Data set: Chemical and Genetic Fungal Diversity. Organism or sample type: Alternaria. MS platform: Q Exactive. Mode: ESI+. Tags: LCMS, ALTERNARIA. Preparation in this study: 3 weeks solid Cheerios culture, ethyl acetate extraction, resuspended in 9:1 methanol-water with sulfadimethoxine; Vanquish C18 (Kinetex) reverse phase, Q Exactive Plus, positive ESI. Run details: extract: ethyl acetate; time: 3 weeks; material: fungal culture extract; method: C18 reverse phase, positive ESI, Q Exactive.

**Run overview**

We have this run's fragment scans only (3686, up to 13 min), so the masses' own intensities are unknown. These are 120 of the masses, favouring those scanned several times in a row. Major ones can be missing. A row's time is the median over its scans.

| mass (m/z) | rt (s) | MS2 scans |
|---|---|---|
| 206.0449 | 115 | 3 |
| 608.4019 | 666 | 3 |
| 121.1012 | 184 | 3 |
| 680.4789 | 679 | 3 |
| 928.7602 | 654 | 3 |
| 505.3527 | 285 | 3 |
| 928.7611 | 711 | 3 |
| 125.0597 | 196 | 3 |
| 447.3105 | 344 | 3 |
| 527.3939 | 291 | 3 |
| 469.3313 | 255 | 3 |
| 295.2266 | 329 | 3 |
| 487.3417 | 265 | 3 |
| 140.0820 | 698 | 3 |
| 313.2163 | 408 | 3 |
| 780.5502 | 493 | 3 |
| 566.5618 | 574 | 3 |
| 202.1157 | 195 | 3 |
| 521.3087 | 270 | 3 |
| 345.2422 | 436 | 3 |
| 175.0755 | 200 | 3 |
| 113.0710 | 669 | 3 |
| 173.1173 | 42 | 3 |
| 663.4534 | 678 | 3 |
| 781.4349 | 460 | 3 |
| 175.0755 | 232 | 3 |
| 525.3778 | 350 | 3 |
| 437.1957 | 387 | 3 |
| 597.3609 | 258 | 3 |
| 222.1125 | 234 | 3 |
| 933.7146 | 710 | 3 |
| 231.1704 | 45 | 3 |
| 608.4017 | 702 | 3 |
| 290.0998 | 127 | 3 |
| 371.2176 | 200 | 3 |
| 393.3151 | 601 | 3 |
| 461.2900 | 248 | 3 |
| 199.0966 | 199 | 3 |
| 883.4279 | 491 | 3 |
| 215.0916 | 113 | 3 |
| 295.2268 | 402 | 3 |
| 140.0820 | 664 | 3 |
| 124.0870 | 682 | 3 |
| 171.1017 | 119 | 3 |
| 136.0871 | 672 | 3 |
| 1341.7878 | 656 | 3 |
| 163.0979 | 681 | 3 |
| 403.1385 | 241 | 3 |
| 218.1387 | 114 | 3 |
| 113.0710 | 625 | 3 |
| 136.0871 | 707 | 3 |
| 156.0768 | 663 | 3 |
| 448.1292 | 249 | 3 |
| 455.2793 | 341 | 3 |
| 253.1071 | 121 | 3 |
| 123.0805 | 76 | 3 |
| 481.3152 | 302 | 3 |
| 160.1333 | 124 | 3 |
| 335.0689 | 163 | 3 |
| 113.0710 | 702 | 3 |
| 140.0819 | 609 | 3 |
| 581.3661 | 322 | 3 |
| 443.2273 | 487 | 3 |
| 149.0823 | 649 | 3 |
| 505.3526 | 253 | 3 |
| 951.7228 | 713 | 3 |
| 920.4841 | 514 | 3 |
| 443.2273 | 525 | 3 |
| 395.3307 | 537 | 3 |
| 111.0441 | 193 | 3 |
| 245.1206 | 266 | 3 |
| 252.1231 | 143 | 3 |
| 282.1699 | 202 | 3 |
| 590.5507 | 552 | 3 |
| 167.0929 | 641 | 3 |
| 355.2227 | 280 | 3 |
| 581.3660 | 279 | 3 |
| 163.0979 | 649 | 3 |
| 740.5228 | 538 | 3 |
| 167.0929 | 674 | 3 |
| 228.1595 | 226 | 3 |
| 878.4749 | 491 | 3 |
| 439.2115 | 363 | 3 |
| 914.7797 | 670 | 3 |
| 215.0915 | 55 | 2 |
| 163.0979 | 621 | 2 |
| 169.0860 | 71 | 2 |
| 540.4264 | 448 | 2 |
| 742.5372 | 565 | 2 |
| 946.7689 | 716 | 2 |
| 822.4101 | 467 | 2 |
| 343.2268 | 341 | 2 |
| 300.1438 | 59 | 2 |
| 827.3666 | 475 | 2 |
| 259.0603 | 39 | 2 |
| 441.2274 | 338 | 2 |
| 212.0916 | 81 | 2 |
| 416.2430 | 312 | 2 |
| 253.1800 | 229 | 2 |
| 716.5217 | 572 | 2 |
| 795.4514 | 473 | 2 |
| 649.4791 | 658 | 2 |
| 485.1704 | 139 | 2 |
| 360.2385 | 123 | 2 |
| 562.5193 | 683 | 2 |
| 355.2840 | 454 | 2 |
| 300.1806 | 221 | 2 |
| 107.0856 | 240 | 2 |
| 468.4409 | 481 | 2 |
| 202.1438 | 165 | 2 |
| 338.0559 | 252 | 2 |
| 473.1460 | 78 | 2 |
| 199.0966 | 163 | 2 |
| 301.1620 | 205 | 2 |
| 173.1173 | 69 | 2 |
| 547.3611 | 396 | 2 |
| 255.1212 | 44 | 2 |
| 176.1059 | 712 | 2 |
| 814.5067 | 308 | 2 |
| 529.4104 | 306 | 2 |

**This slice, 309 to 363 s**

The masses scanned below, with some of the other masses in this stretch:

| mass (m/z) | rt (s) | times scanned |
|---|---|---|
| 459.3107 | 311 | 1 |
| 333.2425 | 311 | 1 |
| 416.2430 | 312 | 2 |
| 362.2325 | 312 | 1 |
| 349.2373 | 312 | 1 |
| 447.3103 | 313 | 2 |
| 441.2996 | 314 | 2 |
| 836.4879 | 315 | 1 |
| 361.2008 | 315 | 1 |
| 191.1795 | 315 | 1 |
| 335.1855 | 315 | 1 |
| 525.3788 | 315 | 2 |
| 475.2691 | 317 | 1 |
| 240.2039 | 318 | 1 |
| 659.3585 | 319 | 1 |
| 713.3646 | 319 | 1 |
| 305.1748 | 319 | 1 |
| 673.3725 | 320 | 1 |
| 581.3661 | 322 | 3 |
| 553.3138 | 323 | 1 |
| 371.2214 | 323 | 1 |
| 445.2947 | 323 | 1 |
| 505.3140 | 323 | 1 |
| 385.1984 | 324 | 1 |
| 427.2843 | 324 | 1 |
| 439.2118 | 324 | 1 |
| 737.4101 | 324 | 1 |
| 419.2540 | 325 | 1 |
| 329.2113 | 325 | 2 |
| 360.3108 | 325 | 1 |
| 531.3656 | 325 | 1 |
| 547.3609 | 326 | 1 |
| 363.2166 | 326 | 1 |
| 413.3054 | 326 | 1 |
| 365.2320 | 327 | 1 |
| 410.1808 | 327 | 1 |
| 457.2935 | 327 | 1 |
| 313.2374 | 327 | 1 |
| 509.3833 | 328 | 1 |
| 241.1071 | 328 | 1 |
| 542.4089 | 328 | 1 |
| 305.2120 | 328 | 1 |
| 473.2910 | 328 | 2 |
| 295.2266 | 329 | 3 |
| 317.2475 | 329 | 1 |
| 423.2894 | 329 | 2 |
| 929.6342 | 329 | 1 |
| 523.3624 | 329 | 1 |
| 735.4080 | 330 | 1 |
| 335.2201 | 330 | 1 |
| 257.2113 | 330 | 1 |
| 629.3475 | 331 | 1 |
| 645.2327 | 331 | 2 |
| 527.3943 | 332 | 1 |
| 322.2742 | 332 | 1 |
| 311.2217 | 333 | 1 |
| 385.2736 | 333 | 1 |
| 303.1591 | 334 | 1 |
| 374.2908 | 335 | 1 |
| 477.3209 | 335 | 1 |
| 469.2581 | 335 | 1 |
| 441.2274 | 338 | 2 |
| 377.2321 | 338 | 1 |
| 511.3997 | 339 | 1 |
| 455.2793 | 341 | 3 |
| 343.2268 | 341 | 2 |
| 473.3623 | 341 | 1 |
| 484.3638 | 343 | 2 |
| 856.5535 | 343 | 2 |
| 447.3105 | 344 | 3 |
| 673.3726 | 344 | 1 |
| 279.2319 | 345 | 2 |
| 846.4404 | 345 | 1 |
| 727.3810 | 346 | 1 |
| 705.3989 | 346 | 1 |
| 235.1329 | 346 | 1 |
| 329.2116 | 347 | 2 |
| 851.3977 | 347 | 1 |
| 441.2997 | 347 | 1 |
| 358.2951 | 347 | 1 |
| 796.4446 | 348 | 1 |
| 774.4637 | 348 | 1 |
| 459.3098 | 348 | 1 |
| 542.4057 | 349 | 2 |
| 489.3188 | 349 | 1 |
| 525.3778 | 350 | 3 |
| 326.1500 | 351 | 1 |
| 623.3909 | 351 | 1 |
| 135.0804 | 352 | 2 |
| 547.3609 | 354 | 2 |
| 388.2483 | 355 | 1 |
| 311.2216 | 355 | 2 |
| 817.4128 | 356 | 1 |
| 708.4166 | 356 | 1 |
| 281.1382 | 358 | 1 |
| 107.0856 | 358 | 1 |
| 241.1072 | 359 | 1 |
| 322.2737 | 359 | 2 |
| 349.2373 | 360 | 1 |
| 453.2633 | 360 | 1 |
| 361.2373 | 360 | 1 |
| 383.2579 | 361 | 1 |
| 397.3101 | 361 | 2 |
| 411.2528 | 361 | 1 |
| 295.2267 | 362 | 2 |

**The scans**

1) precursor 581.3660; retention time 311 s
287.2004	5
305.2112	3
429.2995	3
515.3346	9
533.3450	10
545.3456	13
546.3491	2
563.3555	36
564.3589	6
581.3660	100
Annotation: Ion C30H54NaO9+, likely [M+Na]+ of C30H54O9; structure open.
Peaks:
- 581.3660 C30H54NaO9+ precursor
- 563.3555 C30H52NaO8+ (H2O lost)
- 533.3450 C29H50NaO7+ (CH4O2 lost)
- 429.2995 C27H41O4+
- 305.2112 C19H29O3+
- 287.2004 C19H27O2+

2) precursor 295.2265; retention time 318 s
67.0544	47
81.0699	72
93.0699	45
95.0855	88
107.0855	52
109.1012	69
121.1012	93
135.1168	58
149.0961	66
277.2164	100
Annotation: The ion is C18H31O3+.
Peaks:
- 277.2164 C18H29O2+ (H2O lost)
- 149.0961 C10H13O+
- 135.1168 C10H15+
- 109.1012 C8H13+
- 107.0855 C8H11+
- 95.0855 C7H11+
- 93.0699 C7H9+
- 81.0699 C6H9+
- 67.0544 C5H7+

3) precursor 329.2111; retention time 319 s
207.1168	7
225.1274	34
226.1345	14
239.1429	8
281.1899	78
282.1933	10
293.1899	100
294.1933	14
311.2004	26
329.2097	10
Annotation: The ion is C21H29O3+.
Peaks:
- 329.2097 C21H29O3+ precursor
- 311.2004 C21H27O2+ (H2O lost)
- 293.1899 C21H25O+ (2 H2O lost)
- 281.1899 C20H25O+ (CH4O2 lost)
- 239.1429 C17H19O+ (C4H10O2 lost)
- 226.1345 C16H18O+•
- 225.1274 C16H17O+

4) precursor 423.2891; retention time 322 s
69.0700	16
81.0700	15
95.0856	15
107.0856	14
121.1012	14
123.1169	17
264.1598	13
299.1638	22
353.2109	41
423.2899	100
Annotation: Best ion formula, uncertain: C28H39O3+.
Peaks:
- 423.2899 C28H39O3+ precursor
- 353.2109 C23H29O3+ (C5H10 lost)
- 299.1638 C19H23O3+
- 123.1169 C9H15+
- 107.0856 C8H11+
- 95.0856 C7H11+
- 81.0700 C6H9+
- 69.0700 C5H9+

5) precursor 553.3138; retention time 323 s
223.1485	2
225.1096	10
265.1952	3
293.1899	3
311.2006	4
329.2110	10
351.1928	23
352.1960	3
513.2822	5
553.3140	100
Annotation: No confident formula. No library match.

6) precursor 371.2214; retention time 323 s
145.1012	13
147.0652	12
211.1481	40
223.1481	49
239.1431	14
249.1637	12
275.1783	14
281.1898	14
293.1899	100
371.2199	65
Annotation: The ion is C23H31O4+.
Peaks:
- 371.2199 C23H31O4+ precursor
- 293.1899 C21H25O+ (C2H6O3 lost)
- 281.1898 C20H25O+ (C3H6O3 lost)
- 249.1637 C19H21+
- 239.1431 C17H19O+
- 223.1481 C17H19+
- 211.1481 C16H19+
- 147.0652 C6H11O4+
- 145.1012 C11H13+

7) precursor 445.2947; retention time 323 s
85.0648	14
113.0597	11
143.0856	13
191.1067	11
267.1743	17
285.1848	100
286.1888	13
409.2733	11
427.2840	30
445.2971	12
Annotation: The ion is C27H41O5+.
Peaks:
- 445.2971 C27H41O5+ precursor
- 427.2840 C27H39O4+ (H2O lost)
- 409.2733 C27H37O3+ (2 H2O lost)
- 285.1848 C19H25O2+
- 267.1743 C19H23O+
- 191.1067 C12H15O2+
- 143.0856 C11H11+
- 113.0597 C6H9O2+
- 85.0648 C5H9O+

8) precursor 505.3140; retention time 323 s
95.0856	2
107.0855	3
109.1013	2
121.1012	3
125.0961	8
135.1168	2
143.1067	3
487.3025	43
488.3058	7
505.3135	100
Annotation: Ion C27H46NaO7+, likely [M+Na]+ of C27H46O7; structure open. Likely class: Steroids and steroid derivatives.
Peaks:
- 505.3135 C27H46NaO7+ precursor
- 487.3025 C27H44NaO6+ (H2O lost)
- 143.1067 C8H15O2+
- 135.1168 C10H15+
- 125.0961 C8H13O+
- 109.1013 C8H13+
- 107.0855 C8H11+
- 95.0856 C7H11+

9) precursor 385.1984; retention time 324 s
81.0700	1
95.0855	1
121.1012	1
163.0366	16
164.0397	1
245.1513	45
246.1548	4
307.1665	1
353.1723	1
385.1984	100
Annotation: Ion C21H30NaO5+, likely [M+Na]+ of C21H30O5; structure open.
Peaks:
- 385.1984 C21H30NaO5+ precursor
- 245.1513 C14H22NaO2+
- 163.0366 C7H8NaO3+
Chance of each structure for C21H30O5 [M+Na]+:
- Talarolutin A, CC1CC(=O)C2=C(O1)OC1(C)CCC3C(C)(C)C(O)CC(=O)C3(C)C1C2: 0.06
- CC1CC(=O)C2=C(O1)OC1(C)CCC3(O)C(C)(C)CCC(=O)C3(C)C1C2: 0.04
- not listed: 0.90

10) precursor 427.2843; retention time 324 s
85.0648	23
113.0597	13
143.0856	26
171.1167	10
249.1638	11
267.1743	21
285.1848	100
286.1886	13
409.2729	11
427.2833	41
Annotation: The ion is C27H39O4+.
Peaks:
- 427.2833 C27H39O4+ precursor
- 409.2729 C27H37O3+ (H2O lost)
- 285.1848 C19H25O2+
- 267.1743 C19H23O+
- 249.1638 C19H21+
- 171.1167 C13H15+
- 143.0856 C11H11+
- 113.0597 C6H9O2+
- 85.0648 C5H9O+

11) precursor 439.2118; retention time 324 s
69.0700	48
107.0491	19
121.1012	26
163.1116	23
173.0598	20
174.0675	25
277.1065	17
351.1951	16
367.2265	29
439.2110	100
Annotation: The ion is C26H31O6+.
Peaks:
- 439.2110 C26H31O6+ precursor
- 367.2265 C24H31O3+ (C2O3 lost)
- 351.1951 C23H27O3+ (C3H4O3 lost)
- 277.1065 C15H17O5+
- 174.0675 C11H10O2+•
- 173.0598 C11H9O2+
- 163.1116 C11H15O+
- 107.0491 C7H7O+
- 69.0700 C5H9+

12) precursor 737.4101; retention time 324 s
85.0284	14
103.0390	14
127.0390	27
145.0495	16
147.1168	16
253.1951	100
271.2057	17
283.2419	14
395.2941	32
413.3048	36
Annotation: The ion is C39H61O13+. Likely class: Steroids and steroid derivatives.
Peaks:
- 413.3048 C27H41O3+
- 395.2941 C27H39O2+
- 283.2419 C21H31+
- 271.2057 C19H27O+
- 253.1951 C19H25+
- 147.1168 C11H15+
- 145.0495 C6H9O4+
- 127.0390 C6H7O3+
- 103.0390 C4H7O3+
- 85.0284 C4H5O2+

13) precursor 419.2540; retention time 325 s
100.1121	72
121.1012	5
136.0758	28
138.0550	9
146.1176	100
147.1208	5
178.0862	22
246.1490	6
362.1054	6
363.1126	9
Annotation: Best ion formula, uncertain: C23H35N2O5+.
Peaks:
- 246.1490 C15H20NO2+
- 178.0862 C10H12NO2+
- 146.1176 C7H16NO2+
- 138.0550 C7H8NO2+
- 136.0758 C8H10NO+
- 100.1121 C6H14N+

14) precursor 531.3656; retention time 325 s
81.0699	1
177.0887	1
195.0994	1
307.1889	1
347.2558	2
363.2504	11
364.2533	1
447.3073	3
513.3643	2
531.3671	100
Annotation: Ion C30H52NaO6+, likely [M+Na]+ of C30H52O6; structure open. Likely class: Prenol lipids.
Peaks:
- 531.3671 C30H52NaO6+ precursor
- 447.3073 C25H44NaO5+ (C5H8O lost)
- 363.2504 C20H36NaO4+
- 347.2558 C20H36NaO3+
- 307.1889 C16H28NaO4+
- 195.0994 C9H16NaO3+
- 177.0887 C9H14NaO2+
- 81.0699 C6H9+

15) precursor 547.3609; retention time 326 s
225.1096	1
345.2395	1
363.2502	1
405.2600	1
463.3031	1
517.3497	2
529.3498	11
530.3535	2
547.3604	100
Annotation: The ion is C30H52NaO7+. Likely class: Prenol lipids.
Peaks:
- 547.3604 C30H52NaO7+ precursor
- 529.3498 C30H50NaO6+ (H2O lost)
- 517.3497 C29H50NaO6+ (CH2O lost)
- 463.3031 C25H44NaO6+ (C5H8O lost)
- 405.2600 C22H38NaO5+
- 363.2502 C20H36NaO4+
- 345.2395 C20H34NaO3+
- 225.1096 C10H18NaO4+

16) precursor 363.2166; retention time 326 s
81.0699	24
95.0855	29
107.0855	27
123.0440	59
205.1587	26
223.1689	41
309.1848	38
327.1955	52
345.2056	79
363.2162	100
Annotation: Elutes with scan 9, and the two masses fit one molecule, C21H30O5, as [M+Na]+ there and [M+H]+ here. That would make the ion C21H31O5+.
Peaks:
- 363.2162 C21H31O5+ precursor
- 345.2056 C21H29O4+ (H2O lost)
- 327.1955 C21H27O3+ (2 H2O lost)
- 309.1848 C21H25O2+ (3 H2O lost)
- 223.1689 C14H23O2+
- 205.1587 C14H21O+
- 123.0440 C7H7O2+
- 107.0855 C8H11+
- 95.0855 C7H11+
- 81.0699 C6H9+
Chance of each structure for C21H30O5 [M+H]+:
- Tricycloalternarene K, CC(CCCC(C)C1=CCC2(C)OC3=C(CC12)C(=O)CCC3O)C(=O)O: 0.08
- CC(CCCC(C)C1=CCC2(C)OC3=C(CC12)C(=O)C(O)CC3)C(=O)O: 0.04
- CC(C=O)=CCCC(C)C1=CCC(C)(O)C1CC1=C(O)CCC(O)C1=O: 0.03
- not listed: 0.85

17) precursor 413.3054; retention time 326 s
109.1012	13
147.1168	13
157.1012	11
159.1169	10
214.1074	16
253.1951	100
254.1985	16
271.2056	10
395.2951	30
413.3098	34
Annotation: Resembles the [M+H-H2O]+ spectrum of diosgenin (CC1CCC2(OC1)OC1CC3C4CC=C5CC(O)CCC5(C)C4CCC3(C)C1C2C, m/z 397.3101); the precursor differs by +O. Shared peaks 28, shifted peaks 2. Ion formula C27H41O3+. The link is tentative.
Peaks:
- 413.3098 C27H41O3+ precursor
- 395.2951 C27H39O2+ (H2O lost)
- 271.2056 C19H27O+
- 253.1951 C19H25+
- 159.1169 C12H15+
- 157.1012 C12H13+
- 147.1168 C11H15+
- 109.1012 C8H13+

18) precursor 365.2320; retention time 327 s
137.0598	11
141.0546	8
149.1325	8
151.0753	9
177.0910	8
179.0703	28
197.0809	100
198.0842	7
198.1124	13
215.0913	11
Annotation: Ion C21H33O5+, likely [M+H]+ of C21H32O5; structure open.
Peaks:
- 215.0913 C10H15O5+
- 197.0809 C10H13O4+
- 179.0703 C10H11O3+
- 177.0910 C11H13O2+
- 151.0753 C9H11O2+
- 149.1325 C11H17+
- 141.0546 C7H9O3+
- 137.0598 C8H9O2+
Chance of each structure for C21H32O5 [M+H]+:
- CC(C)=CCCC(C)=CC1CC(C)(O)C(CC2=C(O)CCC(O)C2=O)O1: 0.22
- not listed: 0.78

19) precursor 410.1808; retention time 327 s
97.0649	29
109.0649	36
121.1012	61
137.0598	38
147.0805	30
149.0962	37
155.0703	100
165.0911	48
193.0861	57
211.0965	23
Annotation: Best ion formula, uncertain: C20H28NO8+.
Peaks:
- 211.0965 C11H15O4+
- 193.0861 C11H13O3+
- 165.0911 C10H13O2+
- 155.0703 C8H11O3+
- 149.0962 C10H13O+
- 147.0805 C10H11O+
- 137.0598 C8H9O2+
- 109.0649 C7H9O+
- 97.0649 C6H9O+

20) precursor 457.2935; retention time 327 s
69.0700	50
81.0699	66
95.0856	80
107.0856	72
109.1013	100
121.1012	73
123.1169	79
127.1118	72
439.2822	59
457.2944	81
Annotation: The ion is C28H41O5+.
Peaks:
- 457.2944 C28H41O5+ precursor
- 127.1118 C8H15O+
- 123.1169 C9H15+
- 109.1013 C8H13+
- 107.0856 C8H11+
- 95.0856 C7H11+
- 81.0699 C6H9+
- 69.0700 C5H9+

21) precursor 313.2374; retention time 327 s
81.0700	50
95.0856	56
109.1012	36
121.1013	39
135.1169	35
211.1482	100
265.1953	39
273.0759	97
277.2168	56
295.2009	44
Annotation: The ion is C18H33O4+.
Peaks:
- 277.2168 C18H29O2+ (2 H2O lost)
- 211.1482 C16H19+
- 135.1169 C10H15+
- 109.1012 C8H13+
- 95.0856 C7H11+
- 81.0700 C6H9+

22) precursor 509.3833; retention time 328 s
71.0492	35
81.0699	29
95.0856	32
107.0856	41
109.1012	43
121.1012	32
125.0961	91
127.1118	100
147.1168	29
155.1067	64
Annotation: Ion C30H53O6+, likely [M+H]+ of C30H52O6; structure open. Likely class: Prenol lipids.
Peaks:
- 155.1067 C9H15O2+
- 147.1168 C11H15+
- 127.1118 C8H15O+
- 125.0961 C8H13O+
- 109.1012 C8H13+
- 107.0856 C8H11+
- 95.0856 C7H11+
- 81.0699 C6H9+
- 71.0492 C4H7O+

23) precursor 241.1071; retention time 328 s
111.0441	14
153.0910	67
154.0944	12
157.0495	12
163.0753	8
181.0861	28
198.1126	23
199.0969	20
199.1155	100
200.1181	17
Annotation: Ion C12H17O5+, likely [M+H]+ of C12H16O5; structure open. Some main peaks are unassigned, so the spectrum may be mixed.

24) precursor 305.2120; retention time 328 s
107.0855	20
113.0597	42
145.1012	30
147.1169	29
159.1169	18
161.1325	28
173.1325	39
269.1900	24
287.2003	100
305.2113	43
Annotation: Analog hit: Muricholic acid | CC(CCC(=O)O)C1CCC2C3C(O)C(O)C4CC(O)CCC4(C)C3CCC12C | [M+H-2H2O]+ | delta -68.0626 | -C5H8. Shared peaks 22, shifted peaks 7. Ion formula C19H29O3+. Treat the relationship as a lead only.
Peaks:
- 305.2113 C19H29O3+ precursor
- 287.2003 C19H27O2+ (H2O lost)
- 269.1900 C19H25O+ (2 H2O lost)
- 173.1325 C13H17+
- 161.1325 C12H17+
- 159.1169 C12H15+
- 147.1169 C11H15+
- 145.1012 C11H13+
- 113.0597 C6H9O2+
- 107.0855 C8H11+

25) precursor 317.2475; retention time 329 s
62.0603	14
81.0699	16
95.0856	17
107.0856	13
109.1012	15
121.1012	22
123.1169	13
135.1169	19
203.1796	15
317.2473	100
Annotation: The ion is C21H33O2+.
Peaks:
- 317.2473 C21H33O2+ precursor
- 203.1796 C15H23+
- 135.1169 C10H15+
- 123.1169 C9H15+
- 109.1012 C8H13+
- 107.0856 C8H11+
- 95.0856 C7H11+
- 81.0699 C6H9+

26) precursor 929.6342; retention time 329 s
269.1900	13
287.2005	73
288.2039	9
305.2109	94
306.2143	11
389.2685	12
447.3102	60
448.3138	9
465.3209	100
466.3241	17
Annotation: The ion is C54H89O12+. Likely class: Steroids and steroid derivatives.
Peaks:
- 465.3209 C27H45O6+
- 447.3102 C27H43O5+
- 389.2685 C24H37O4+
- 305.2109 C19H29O3+
- 287.2005 C19H27O2+
- 269.1900 C19H25O+

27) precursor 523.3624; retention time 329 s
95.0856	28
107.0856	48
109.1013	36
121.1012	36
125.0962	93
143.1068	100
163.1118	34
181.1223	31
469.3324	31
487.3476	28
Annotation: Ion C30H51O7+, likely [M+H]+ of C30H50O7; structure open. Likely class: Prenol lipids.
Peaks:
- 469.3324 C30H45O4+ (3 H2O lost)
- 181.1223 C11H17O2+
- 163.1118 C11H15O+
- 143.1068 C8H15O2+
- 125.0962 C8H13O+
- 109.1013 C8H13+
- 107.0856 C8H11+
- 95.0856 C7H11+
Chance of each structure for C30H50O7 [M+H]+:
- CC(C)(O)C1CCC(C)(C2CCC(C)(C3CCC(C4(C)CCC5(OC(C)(C)C6CCC5(C)O6)O4)O3)O2)O1: 0.21
- C=C(CO)C1CCC(C)(C2CCC3(C)OC(C4(C)CCC(C5(C)CCC(C(C)(C)O)O5)O4)CCC3O2)O1: 0.05
- C=C(CO)C1CCC(C)(C2CCC3(C)OC(C(=C)CCC(O)C4(C)CCC(C(C)(C)O)O4)CCC3O2)O1 (in silico): 0.03
- CC(C)(O)C1CCC(C)(C2C(O)CC3(C)C4CC(O)C(C(C)(C)O)C5(CCC(=O)O)CC45CCC23C)O1: 0.03
- not listed: 0.68

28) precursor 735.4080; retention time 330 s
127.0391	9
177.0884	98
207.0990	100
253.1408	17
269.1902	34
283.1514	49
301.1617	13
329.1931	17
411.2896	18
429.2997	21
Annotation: Fragments with one fitting formula: 127.0391 C6H7O3+. Formula candidates: C41H60NaO10+ 0.33. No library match.

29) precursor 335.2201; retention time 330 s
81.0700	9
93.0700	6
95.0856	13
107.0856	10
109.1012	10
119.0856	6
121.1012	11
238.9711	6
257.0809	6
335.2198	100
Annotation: The ion is C20H31O4+.
Peaks:
- 335.2198 C20H31O4+ precursor
- 119.0856 C9H11+
- 109.1012 C8H13+
- 107.0856 C8H11+
- 95.0856 C7H11+
- 93.0700 C7H9+
- 81.0700 C6H9+

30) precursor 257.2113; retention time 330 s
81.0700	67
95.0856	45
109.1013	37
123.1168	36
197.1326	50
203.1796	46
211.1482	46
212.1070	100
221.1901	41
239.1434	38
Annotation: Ion C15H29O3+, likely [M+H]+ of C15H28O3; structure open.
Peaks:
- 221.1901 C15H25O+ (2 H2O lost)
- 203.1796 C15H23+ (3 H2O lost)
- 123.1168 C9H15+
- 109.1013 C8H13+
- 95.0856 C7H11+
- 81.0700 C6H9+

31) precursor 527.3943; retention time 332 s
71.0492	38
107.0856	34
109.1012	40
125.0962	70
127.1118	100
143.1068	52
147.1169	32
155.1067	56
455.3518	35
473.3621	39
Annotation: Ion C30H55O7+, likely [M+H]+ of C30H54O7; structure open.
Peaks:
- 473.3621 C30H49O4+ (3 H2O lost)
- 455.3518 C30H47O3+
- 155.1067 C9H15O2+
- 147.1169 C11H15+
- 143.1068 C8H15O2+
- 127.1118 C8H15O+
- 125.0962 C8H13O+
- 109.1012 C8H13+
- 107.0856 C8H11+
- 71.0492 C4H7O+

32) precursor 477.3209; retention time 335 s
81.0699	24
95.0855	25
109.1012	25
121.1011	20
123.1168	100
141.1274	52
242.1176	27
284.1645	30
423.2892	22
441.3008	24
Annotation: The ion is C28H45O6+.
Peaks:
- 441.3008 C28H41O4+ (2 H2O lost)
- 423.2892 C28H39O3+ (3 H2O lost)
- 141.1274 C9H17O+
- 123.1168 C9H15+
- 109.1012 C8H13+
- 95.0855 C7H11+
- 81.0699 C6H9+

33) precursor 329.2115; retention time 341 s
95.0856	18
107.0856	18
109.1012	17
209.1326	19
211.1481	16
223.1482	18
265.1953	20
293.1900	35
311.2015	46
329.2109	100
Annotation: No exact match. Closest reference: 3-alpha-7-beta-12-keto, CC(CCC(=O)O)C1CCC2C3C(O)CC4CC(O)CCC4(C)C3CC(=O)C12C ([M+H-2H2O]+ 371.2581), shifted by -42.0470 (-C3H6). 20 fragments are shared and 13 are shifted. That gives C21H29O3+. Treat the relationship as a lead only.
Peaks:
- 329.2109 C21H29O3+ precursor
- 311.2015 C21H27O2+ (H2O lost)
- 293.1900 C21H25O+ (2 H2O lost)
- 265.1953 C20H25+ (CH2O2 + H2O lost)
- 223.1482 C17H19+
- 211.1481 C16H19+
- 209.1326 C16H17+
- 107.0856 C8H11+
- 95.0856 C7H11+

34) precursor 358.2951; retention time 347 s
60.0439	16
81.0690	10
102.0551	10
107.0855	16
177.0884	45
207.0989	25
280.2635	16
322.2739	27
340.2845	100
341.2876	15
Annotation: The ion is C20H40NO4+.
Peaks:
- 340.2845 C20H38NO3+ (H2O lost)
- 322.2739 C20H36NO2+ (2 H2O lost)
- 280.2635 C18H34NO+ (C2H6O3 lost)
- 107.0855 C8H11+
- 102.0551 C4H8NO2+
- 81.0690 C6H9+
- 60.0439 C2H6NO+

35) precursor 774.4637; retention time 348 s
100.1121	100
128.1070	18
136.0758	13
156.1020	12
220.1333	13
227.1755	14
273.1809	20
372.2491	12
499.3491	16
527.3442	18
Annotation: Best ion formula, uncertain: C40H64N5O10+. Likely class: Peptidomimetics.
Peaks:
- 527.3442 C26H47N4O7+
- 372.2491 C18H34N3O5+
- 273.1809 C13H25N2O4+
- 227.1755 C12H23N2O2+
- 220.1333 C13H18NO2+
- 156.1020 C8H14NO2+
- 136.0758 C8H10NO+
- 128.1070 C7H14NO+
- 100.1121 C6H14N+

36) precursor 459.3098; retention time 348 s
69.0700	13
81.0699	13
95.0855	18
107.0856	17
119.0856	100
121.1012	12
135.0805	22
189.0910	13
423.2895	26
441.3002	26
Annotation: Best ion formula, uncertain: C28H43O5+.
Peaks:
- 441.3002 C28H41O4+ (H2O lost)
- 423.2895 C28H39O3+ (2 H2O lost)
- 189.0910 C12H13O2+
- 135.0805 C9H11O+
- 119.0856 C9H11+
- 107.0856 C8H11+
- 95.0855 C7H11+
- 81.0699 C6H9+
- 69.0700 C5H9+

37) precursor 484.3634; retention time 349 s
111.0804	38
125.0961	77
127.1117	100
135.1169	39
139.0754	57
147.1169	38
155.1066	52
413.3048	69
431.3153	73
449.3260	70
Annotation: Ion C27H50NO6+, likely [M+NH4]+ of C27H46O6; structure open.
Peaks:
- 449.3260 C27H45O5+ (H2O + NH3 lost)
- 431.3153 C27H43O4+ (2 H2O + NH3 lost)
- 413.3048 C27H41O3+
- 155.1066 C9H15O2+
- 147.1169 C11H15+
- 139.0754 C8H11O2+
- 135.1169 C10H15+
- 127.1117 C8H15O+
- 125.0961 C8H13O+
- 111.0804 C7H11O+

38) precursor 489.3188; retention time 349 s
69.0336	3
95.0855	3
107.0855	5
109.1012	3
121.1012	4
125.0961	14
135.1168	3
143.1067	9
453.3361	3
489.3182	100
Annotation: Ion C27H46NaO6+, likely [M+Na]+ of C27H46O6; structure open. Another ion of the same compound would help confirm this.
Peaks:
- 489.3182 C27H46NaO6+ precursor
- 143.1067 C8H15O2+
- 135.1168 C10H15+
- 125.0961 C8H13O+
- 109.1012 C8H13+
- 107.0855 C8H11+
- 95.0855 C7H11+
- 69.0336 C4H5O+

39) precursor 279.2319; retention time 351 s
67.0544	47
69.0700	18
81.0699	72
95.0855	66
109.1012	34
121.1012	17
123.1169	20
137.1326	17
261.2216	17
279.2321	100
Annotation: The ion is C18H31O2+. Likely class: Fatty Acyls.
Peaks:
- 279.2321 C18H31O2+ precursor
- 261.2216 C18H29O+ (H2O lost)
- 137.1326 C10H17+
- 123.1169 C9H15+
- 109.1012 C8H13+
- 95.0855 C7H11+
- 81.0699 C6H9+
- 69.0700 C5H9+
- 67.0544 C5H7+

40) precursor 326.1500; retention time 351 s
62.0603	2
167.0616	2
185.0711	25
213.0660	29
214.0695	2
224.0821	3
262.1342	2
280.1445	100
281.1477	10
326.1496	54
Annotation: Ion C18H20N3O3+, likely [M+H]+ of C18H19N3O3; structure open.
Peaks:
- 326.1496 C18H20N3O3+ precursor
- 280.1445 C17H18N3O+ (CH2O2 lost)
- 213.0660 C12H9N2O2+
- 185.0711 C11H9N2O+
Chance of each structure for C18H19N3O3 [M+H]+:
- CCC(C)C(NC(=O)c1cc2c(cn1)[nH]c1ccccc12)C(=O)O: 0.05
- CC(C)CC(NC(=O)c1nccc2c1[nH]c1ccccc12)C(=O)O (in silico): 0.04
- CC(C)CC(NC(=O)c1cc2c(cn1)[nH]c1ccccc12)C(=O)O: 0.03
- not listed: 0.88

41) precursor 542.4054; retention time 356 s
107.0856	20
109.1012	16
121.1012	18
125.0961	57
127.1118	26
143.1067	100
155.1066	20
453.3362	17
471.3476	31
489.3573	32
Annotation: Ion C30H56NO7+, likely [M+NH4]+ of C30H52O7; structure open. Likely class: Prenol lipids.
Peaks:
- 489.3573 C30H49O5+ (2 H2O + NH3 lost)
- 471.3476 C30H47O4+
- 453.3362 C30H45O3+
- 155.1066 C9H15O2+
- 143.1067 C8H15O2+
- 127.1118 C8H15O+
- 125.0961 C8H13O+
- 109.1012 C8H13+
- 107.0856 C8H11+
Chance of each structure for C30H52O7 [M+NH4]+:
- Pseudodehydrothyrsiferol, C=C(CCC(O)C1(C)CCC(C(C)(C)O)O1)C1CCC2OC(C3(C)CCC(C(C)(C)O)O3)CCC2(C)O1: 0.21
- CC(CO)C1CCC(C)(C2CCC(C)(C3CCC(C4(C)CCC(C5(C)CCC(C(C)(C)O)O5)O4)O3)O2)O1: 0.07
- not listed: 0.72

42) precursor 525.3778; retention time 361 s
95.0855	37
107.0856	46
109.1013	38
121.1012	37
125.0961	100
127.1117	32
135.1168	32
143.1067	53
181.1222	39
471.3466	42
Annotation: Comes out with scan 41, and the two masses fit one molecule, C30H52O7, as [M+NH4]+ there and [M+H]+ here. So this ion is probably C30H53O7+.
Peaks:
- 471.3466 C30H47O4+ (3 H2O lost)
- 181.1222 C11H17O2+
- 143.1067 C8H15O2+
- 135.1168 C10H15+
- 127.1117 C8H15O+
- 125.0961 C8H13O+
- 109.1013 C8H13+
- 107.0856 C8H11+
- 95.0855 C7H11+
Chance of each structure for C30H52O7 [M+H]+:
- Pseudodehydrothyrsiferol, C=C(CCC(O)C1(C)CCC(C(C)(C)O)O1)C1CCC2OC(C3(C)CCC(C(C)(C)O)O3)CCC2(C)O1: 0.08
- CC(CO)C1CCC(C)(C2CCC(C)(C3CCC(C4(C)CCC(C5(C)CCC(C(C)(C)O)O5)O4)O3)O2)O1: 0.03
- not listed: 0.89

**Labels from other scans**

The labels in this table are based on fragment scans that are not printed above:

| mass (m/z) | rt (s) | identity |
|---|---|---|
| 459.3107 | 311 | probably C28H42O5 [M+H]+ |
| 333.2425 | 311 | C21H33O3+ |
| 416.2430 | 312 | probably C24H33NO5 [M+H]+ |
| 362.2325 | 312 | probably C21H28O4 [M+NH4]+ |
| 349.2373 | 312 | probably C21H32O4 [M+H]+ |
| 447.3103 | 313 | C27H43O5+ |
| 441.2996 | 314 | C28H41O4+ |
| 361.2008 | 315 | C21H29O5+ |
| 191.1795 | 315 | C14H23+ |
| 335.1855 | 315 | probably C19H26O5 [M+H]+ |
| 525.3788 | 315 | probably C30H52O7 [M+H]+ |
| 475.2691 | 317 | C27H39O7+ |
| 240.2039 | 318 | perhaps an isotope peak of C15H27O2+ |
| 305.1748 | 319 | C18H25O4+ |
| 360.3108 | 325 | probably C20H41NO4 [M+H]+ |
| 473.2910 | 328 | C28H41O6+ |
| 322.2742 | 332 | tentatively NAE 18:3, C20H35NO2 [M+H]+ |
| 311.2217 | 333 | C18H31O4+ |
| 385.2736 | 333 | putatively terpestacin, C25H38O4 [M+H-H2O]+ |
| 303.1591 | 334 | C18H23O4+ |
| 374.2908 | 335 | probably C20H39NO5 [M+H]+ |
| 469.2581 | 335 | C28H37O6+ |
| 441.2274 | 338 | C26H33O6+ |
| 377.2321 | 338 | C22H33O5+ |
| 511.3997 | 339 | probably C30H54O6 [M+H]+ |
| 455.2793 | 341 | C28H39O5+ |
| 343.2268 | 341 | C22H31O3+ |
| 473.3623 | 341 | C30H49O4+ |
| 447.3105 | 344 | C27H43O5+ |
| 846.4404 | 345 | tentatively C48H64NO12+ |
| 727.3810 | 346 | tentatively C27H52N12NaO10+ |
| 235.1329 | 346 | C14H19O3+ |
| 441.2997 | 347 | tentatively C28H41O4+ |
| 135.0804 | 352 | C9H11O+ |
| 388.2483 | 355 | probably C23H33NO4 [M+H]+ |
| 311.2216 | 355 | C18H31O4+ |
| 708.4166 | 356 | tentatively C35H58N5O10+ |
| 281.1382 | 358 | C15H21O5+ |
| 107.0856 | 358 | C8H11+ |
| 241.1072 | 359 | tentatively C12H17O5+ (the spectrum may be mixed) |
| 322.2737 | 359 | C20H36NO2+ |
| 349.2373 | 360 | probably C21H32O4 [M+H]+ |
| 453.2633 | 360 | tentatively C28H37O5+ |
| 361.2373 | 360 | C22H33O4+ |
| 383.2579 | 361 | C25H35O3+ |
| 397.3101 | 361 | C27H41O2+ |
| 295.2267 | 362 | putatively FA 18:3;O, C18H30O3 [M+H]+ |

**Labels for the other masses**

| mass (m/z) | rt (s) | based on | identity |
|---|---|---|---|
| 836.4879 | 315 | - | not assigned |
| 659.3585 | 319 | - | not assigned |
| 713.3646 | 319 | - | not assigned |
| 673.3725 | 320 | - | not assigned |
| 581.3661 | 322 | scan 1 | probably C30H54O9 [M+Na]+ |
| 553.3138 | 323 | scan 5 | not assigned |
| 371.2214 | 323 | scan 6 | C23H31O4+ |
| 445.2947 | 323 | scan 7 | C27H41O5+ |
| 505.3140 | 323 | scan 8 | probably C27H46O7 [M+Na]+ |
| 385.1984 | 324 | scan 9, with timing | probably [M+Na]+ of the molecule that gives 363.2166 (C21H30O5) |
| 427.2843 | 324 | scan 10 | C27H39O4+ |
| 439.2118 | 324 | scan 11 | C26H31O6+ |
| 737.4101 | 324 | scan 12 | C39H61O13+ |
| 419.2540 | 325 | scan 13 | tentatively C23H35N2O5+ |
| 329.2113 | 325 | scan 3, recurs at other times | C21H29O3+ (perhaps background, or a peak's tail) |
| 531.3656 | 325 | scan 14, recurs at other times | probably C30H52O6 [M+Na]+ (perhaps background, or a peak's tail) |
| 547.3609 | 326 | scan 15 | C30H52NaO7+ |
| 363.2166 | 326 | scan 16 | probably C21H30O5 [M+H]+ |
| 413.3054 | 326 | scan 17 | C27H41O3+ |
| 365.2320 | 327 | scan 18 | probably C21H32O5 [M+H]+ |
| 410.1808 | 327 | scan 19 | tentatively C20H28NO8+ |
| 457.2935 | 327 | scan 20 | C28H41O5+ |
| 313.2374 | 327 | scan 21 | C18H33O4+ |
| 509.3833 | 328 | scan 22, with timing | probably [M+H-H2O]+ of the molecule that gives 527.3943 (C30H54O7) |
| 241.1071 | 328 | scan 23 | probably C12H16O5 [M+H]+ (the spectrum may be mixed) |
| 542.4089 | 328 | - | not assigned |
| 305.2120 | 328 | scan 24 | C19H29O3+ |
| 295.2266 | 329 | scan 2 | C18H31O3+ |
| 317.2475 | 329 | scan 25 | C21H33O2+ |
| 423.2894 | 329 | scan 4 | tentatively C28H39O3+ |
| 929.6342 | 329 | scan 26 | C54H89O12+ |
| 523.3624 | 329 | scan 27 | probably C30H50O7 [M+H]+ |
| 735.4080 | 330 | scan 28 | not assigned |
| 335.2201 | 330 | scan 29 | C20H31O4+ |
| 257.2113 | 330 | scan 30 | probably C15H28O3 [M+H]+ |
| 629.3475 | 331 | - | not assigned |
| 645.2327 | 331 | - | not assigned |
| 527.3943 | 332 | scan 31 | probably C30H54O7 [M+H]+ |
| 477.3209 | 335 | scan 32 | C28H45O6+ |
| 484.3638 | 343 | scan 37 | probably C27H46O6 [M+NH4]+ |
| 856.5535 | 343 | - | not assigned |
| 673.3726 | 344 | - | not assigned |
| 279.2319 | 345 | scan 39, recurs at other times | C18H31O2+ (perhaps background, or a peak's tail) |
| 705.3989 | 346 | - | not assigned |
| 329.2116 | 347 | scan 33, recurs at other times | C21H29O3+ (perhaps background, or a peak's tail) |
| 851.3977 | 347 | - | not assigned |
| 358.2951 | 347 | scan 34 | C20H40NO4+ |
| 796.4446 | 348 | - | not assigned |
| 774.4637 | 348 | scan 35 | tentatively C40H64N5O10+ |
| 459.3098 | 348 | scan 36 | tentatively C28H43O5+ |
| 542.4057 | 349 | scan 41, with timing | probably [M+NH4]+ of the molecule that gives 525.3778 (C30H52O7) |
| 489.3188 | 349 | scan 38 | probably C27H46O6 [M+Na]+ |
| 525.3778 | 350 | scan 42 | probably C30H52O7 [M+H]+ |
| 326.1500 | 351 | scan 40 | probably C18H19N3O3 [M+H]+ |
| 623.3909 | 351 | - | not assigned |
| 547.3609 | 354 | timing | probably [M+Na]+ of the molecule that gives 525.3778 (C30H52O7) |
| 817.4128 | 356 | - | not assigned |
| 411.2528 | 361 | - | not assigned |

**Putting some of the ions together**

- At 326 s, 2 masses probably come from one molecule, C21H30O5: 363.2166 [M+H]+ and 385.1984 [M+Na]+.
- At 332 s, 2 masses probably come from one molecule, C30H54O7: 527.3943 [M+H]+ and 509.3833 [M+H-H2O]+.
- At 350 s, 3 masses probably come from one molecule, C30H52O7: 525.3778 [M+H]+, 547.3609 [M+Na]+ and 542.4057 [M+NH4]+.